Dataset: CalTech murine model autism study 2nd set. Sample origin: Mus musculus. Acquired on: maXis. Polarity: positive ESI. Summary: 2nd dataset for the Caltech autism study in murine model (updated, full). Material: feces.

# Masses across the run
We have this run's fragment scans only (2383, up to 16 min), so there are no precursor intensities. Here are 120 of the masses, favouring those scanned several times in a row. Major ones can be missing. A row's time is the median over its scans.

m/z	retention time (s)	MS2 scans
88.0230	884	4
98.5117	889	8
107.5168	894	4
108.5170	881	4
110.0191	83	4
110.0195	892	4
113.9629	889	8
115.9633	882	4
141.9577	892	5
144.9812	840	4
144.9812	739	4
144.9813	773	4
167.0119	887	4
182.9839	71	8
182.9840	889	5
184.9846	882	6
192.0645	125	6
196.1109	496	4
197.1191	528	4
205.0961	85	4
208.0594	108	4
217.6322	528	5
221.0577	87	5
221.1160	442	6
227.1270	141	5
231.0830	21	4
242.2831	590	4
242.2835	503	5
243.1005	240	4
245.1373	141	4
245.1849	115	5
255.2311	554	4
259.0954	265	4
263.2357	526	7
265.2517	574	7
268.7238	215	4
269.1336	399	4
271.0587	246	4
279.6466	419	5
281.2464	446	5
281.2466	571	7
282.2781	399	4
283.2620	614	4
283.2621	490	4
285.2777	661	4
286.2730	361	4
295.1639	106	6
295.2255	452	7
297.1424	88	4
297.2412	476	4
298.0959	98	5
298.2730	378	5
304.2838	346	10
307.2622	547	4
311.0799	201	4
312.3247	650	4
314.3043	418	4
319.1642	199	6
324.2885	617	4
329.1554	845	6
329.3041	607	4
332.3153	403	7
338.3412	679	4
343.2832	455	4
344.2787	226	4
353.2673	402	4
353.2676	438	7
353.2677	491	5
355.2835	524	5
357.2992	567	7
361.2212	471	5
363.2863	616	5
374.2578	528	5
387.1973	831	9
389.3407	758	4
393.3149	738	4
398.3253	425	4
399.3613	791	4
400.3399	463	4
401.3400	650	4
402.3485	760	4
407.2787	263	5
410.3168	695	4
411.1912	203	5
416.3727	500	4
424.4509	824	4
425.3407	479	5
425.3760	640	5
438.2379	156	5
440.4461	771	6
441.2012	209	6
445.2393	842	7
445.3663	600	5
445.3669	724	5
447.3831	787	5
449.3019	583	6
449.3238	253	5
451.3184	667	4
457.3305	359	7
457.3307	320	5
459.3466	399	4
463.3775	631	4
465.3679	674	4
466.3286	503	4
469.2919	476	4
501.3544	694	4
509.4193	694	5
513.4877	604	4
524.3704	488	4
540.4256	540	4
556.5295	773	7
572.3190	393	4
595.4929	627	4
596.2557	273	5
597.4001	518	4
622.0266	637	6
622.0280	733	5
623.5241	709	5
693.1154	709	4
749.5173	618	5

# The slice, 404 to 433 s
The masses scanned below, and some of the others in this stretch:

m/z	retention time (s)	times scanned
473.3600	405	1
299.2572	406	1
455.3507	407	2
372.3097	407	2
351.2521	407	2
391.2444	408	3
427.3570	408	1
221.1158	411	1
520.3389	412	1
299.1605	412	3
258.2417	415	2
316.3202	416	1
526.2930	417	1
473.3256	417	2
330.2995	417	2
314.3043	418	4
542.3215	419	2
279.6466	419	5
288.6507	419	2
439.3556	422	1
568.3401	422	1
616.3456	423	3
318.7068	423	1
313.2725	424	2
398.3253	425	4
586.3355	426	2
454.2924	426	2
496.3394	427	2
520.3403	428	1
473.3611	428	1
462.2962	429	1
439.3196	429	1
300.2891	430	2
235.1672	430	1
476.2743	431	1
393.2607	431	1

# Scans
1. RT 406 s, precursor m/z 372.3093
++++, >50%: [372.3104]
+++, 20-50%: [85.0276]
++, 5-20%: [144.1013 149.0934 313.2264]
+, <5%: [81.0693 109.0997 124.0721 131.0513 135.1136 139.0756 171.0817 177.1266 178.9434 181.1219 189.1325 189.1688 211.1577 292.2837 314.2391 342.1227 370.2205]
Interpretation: Tentative composition C21H42NO4+.

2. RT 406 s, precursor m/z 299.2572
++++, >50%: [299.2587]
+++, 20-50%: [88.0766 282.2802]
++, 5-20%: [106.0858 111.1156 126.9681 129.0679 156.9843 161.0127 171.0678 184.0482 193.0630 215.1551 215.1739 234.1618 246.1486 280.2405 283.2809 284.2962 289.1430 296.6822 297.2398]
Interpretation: Tentative composition C18H35O3+.

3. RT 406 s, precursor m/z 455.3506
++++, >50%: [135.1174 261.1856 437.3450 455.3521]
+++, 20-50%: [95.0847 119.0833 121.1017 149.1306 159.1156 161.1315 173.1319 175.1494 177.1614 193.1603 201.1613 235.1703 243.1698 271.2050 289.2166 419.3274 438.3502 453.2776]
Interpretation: Ion formula C30H47O3+; adduct and structure open. A better scan would help confirm this.

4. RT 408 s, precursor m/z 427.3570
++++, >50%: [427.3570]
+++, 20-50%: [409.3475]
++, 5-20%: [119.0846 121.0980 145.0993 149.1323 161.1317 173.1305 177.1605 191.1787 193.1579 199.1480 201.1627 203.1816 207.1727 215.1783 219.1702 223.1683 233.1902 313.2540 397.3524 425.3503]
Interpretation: Ion formula C29H47O2+; adduct and structure open. A better scan would help confirm this.

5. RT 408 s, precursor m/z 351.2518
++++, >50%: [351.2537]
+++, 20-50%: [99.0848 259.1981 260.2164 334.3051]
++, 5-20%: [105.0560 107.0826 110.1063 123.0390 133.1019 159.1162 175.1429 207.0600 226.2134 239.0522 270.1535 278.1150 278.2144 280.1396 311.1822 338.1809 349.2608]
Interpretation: Tentative composition C21H35O4+. Some main peaks are unassigned, so the spectrum may be mixed.

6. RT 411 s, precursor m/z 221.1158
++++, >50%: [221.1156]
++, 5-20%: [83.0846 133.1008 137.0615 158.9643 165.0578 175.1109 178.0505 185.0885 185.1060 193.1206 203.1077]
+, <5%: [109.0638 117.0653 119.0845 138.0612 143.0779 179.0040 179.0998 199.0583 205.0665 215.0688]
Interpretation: Ion formula C13H17O3+; adduct and structure open.

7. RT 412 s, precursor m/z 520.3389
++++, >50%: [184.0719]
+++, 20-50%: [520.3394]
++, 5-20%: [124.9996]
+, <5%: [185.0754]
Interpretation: Likely the lipid LPC 18:2 (C26H50NO7P, [M+H]+). Confidence 0.84.
Assigned peaks: 124.9996: C2H6O4P+; 184.0719: C5H15NO4P+; 520.3394: C26H51NO7P+ (precursor)

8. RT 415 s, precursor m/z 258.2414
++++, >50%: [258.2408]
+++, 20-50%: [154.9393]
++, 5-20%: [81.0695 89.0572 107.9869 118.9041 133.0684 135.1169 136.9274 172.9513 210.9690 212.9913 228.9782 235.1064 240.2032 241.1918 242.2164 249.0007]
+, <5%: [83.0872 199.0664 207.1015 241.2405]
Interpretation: Tentative composition C15H32NO2+.

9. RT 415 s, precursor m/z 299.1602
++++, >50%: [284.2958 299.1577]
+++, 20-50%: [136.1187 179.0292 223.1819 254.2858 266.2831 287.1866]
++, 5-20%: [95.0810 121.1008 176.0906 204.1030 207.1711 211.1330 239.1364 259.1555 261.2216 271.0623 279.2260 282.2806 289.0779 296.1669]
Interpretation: Fragments with one fitting formula: 121.1008 C9H13+.

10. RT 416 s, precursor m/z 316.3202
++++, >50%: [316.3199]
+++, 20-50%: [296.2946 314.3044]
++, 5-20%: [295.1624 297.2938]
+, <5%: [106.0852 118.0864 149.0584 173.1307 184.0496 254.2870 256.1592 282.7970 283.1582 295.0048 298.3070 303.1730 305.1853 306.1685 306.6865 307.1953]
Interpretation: Formula candidates: C19H42NO2+ 0.69. The first would be C19H41NO2 as [M+H]+. If C19H42NO2+: fragments: 118.0864 C5H12NO2+, 106.0852 C4H12NO2+.

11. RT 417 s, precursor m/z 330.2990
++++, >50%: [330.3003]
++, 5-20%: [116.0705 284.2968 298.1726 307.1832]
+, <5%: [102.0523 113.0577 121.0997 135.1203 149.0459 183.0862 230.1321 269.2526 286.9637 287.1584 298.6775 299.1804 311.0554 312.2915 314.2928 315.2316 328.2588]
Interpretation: Tentative composition C19H40NO3+.

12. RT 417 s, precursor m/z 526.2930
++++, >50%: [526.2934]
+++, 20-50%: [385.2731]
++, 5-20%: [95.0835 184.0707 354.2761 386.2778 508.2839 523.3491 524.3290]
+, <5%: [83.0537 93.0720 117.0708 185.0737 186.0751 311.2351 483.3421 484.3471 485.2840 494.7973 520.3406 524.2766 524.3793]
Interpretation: Ion formula C27H45NO7P+; adduct and structure open. A better scan would help confirm this.

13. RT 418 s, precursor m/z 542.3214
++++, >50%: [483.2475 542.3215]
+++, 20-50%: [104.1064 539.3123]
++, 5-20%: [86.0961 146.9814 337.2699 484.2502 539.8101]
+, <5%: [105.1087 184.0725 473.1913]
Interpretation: Ion C26H50NNaO7P+, likely [M+Na]+ of C26H50NO7P; structure open. Confidence 0.96. Class: Glycerophospholipids.
Assigned peaks: 86.0961: C5H12N+; 104.1064: C5H14NO+; 146.9814: C2H5NaO4P+; 483.2475: C23H41NaO7P+ (C3H9N lost); 542.3215: C26H50NNaO7P+ (precursor)

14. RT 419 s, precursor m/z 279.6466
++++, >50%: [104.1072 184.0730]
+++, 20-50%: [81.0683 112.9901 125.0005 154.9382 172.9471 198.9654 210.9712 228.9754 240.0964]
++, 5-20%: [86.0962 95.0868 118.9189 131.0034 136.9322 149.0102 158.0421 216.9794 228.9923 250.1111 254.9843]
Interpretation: Unknown.

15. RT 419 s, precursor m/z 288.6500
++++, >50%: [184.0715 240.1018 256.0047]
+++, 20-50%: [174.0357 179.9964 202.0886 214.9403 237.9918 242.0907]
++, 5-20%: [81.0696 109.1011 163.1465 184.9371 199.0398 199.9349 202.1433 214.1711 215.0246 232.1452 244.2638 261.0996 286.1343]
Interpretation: Fragments with one fitting formula: 81.0696 C6H9+.

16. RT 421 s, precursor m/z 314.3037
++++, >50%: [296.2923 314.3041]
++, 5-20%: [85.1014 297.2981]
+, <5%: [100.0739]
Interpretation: Ion formula C19H40NO2+; adduct and structure open. A better scan would help confirm this. Confidence 0.91.
Assigned peaks: 85.1014: C6H13+; 296.2923: C19H38NO+ (H2O lost); 314.3041: C19H40NO2+ (precursor)

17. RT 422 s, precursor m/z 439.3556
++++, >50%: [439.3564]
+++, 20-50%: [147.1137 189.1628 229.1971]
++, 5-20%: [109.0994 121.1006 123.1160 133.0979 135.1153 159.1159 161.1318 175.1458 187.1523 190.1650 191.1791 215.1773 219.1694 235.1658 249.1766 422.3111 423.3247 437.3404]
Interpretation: Ion formula C30H47O2+; adduct and structure open.

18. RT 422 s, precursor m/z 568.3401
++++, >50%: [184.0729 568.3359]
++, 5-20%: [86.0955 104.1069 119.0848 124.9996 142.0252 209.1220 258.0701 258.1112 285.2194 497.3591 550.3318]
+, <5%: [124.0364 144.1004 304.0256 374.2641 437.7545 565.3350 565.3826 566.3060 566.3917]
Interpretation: [M+H]+ of LPC 22:6, C30H50NO7P (rule-based lipid annotation). The chain is known only by its carbons and double bonds.
Assigned peaks: 86.0955: C5H12N+; 104.1069: C5H14NO+; 119.0848: C9H11+; 124.9996: C2H6O4P+; 142.0252: C2H9NO4P+; 144.1004: C7H14NO2+; 184.0729: C5H15NO4P+; 258.1112: C15H16NO3+; 285.2194: C20H29O+; 568.3359: C30H51NO7P+ (precursor)

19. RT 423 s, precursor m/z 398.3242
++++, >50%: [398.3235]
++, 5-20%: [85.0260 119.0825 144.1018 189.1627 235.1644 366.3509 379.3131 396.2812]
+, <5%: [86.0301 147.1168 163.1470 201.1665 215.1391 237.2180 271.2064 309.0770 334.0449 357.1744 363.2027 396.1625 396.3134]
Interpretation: Ion formula C23H44NO4+; adduct and structure open. A better scan would help confirm this.

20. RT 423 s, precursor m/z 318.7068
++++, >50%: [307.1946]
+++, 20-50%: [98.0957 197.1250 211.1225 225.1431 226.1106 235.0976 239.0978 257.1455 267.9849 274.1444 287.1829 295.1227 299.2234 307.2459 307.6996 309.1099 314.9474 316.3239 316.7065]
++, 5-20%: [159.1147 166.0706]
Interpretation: Fragments with one fitting formula: 98.0957 C6H12N+.

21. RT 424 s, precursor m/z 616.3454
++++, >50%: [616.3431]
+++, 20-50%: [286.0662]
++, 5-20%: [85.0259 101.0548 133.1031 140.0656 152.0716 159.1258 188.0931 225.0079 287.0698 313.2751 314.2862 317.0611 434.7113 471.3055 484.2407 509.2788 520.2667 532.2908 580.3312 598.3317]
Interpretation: Tentative composition C27H55NO12P+. A better scan would help confirm this.

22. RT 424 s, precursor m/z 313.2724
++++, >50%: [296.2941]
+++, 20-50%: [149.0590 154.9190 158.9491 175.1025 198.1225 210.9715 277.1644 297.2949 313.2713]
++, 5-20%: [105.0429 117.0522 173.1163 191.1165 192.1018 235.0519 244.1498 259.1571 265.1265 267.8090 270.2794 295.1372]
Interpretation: Tentative composition C19H37O3+. A better scan would help confirm this. Some main peaks are unassigned, so the spectrum may be mixed.

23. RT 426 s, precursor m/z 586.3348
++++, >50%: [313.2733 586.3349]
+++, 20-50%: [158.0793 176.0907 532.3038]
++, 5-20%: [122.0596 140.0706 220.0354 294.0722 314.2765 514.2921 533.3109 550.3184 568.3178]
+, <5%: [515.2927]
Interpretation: Ion C26H53NO11P+, likely [M+H]+ of C26H52NO11P; structure open. Confidence 0.79. Class: Glycerophospholipids.
Assigned peaks: 122.0596: C7H8NO+; 140.0706: C7H10NO2+; 176.0907: C7H14NO4+; 220.0354: C7H11NO5P+; 294.0722: C10H17NO7P+; 313.2733: C19H37O3+; 514.2921: C26H45NO7P+; 532.3038: C26H47NO8P+ (3 H2O lost); 533.3109: C26H48NO8P+•; 586.3349: C26H53NO11P+ (precursor)

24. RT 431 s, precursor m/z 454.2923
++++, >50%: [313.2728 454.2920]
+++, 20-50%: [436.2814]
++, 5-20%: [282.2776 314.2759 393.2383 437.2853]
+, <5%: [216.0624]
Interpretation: lysophosphatidylethanolamine; LPE 16:0; C21H44NO7P; [M+H]+.
Assigned peaks: 216.0624: C5H15NO6P+; 282.2776: C18H36NO+; 313.2728: C19H37O3+; 393.2383: C19H38O6P+ (C2H7NO lost); 436.2814: C21H43NO6P+ (H2O lost); 454.2920: C21H45NO7P+ (precursor)

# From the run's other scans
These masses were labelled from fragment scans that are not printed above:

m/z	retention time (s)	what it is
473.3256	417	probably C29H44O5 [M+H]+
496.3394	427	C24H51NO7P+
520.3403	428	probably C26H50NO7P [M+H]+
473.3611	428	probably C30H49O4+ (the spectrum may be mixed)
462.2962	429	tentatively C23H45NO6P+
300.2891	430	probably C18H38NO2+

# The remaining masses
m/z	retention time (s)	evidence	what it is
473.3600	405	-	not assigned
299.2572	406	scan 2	tentatively C18H35O3+
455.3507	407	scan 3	probably C30H47O3+
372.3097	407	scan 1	tentatively C21H42NO4+
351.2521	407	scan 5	tentatively C21H35O4+ (the spectrum may be mixed)
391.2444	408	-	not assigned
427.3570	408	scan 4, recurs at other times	probably C29H47O2+ (perhaps background, or a peak's tail)
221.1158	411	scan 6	probably C13H17O3+
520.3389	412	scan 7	likely LPC 18:2, C26H50NO7P [M+H]+
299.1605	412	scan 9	not assigned
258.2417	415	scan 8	tentatively C15H32NO2+
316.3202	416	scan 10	not assigned
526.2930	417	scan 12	probably C27H45NO7P+
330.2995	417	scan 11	tentatively C19H40NO3+
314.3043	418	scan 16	probably C19H40NO2+
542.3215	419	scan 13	probably C26H50NO7P [M+Na]+
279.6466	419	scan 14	not assigned
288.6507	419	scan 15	not assigned
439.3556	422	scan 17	probably C30H47O2+
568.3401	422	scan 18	LPC 22:6, C30H50NO7P [M+H]+
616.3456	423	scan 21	tentatively C27H55NO12P+
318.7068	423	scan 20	not assigned
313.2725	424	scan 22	tentatively C19H37O3+ (the spectrum may be mixed)
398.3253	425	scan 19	probably C23H44NO4+
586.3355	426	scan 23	probably C26H52NO11P [M+H]+
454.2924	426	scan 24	LPE 16:0, C21H44NO7P [M+H]+
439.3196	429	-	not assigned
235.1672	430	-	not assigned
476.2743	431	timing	probably [M+Na]+ of the molecule that gives 454.2924 (LPE 16:0)
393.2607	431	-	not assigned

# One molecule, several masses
- At 426 s, 2 masses probably come from one molecule, LPE 16:0 (C21H44NO7P): 454.2924 [M+H]+ and 476.2743 [M+Na]+.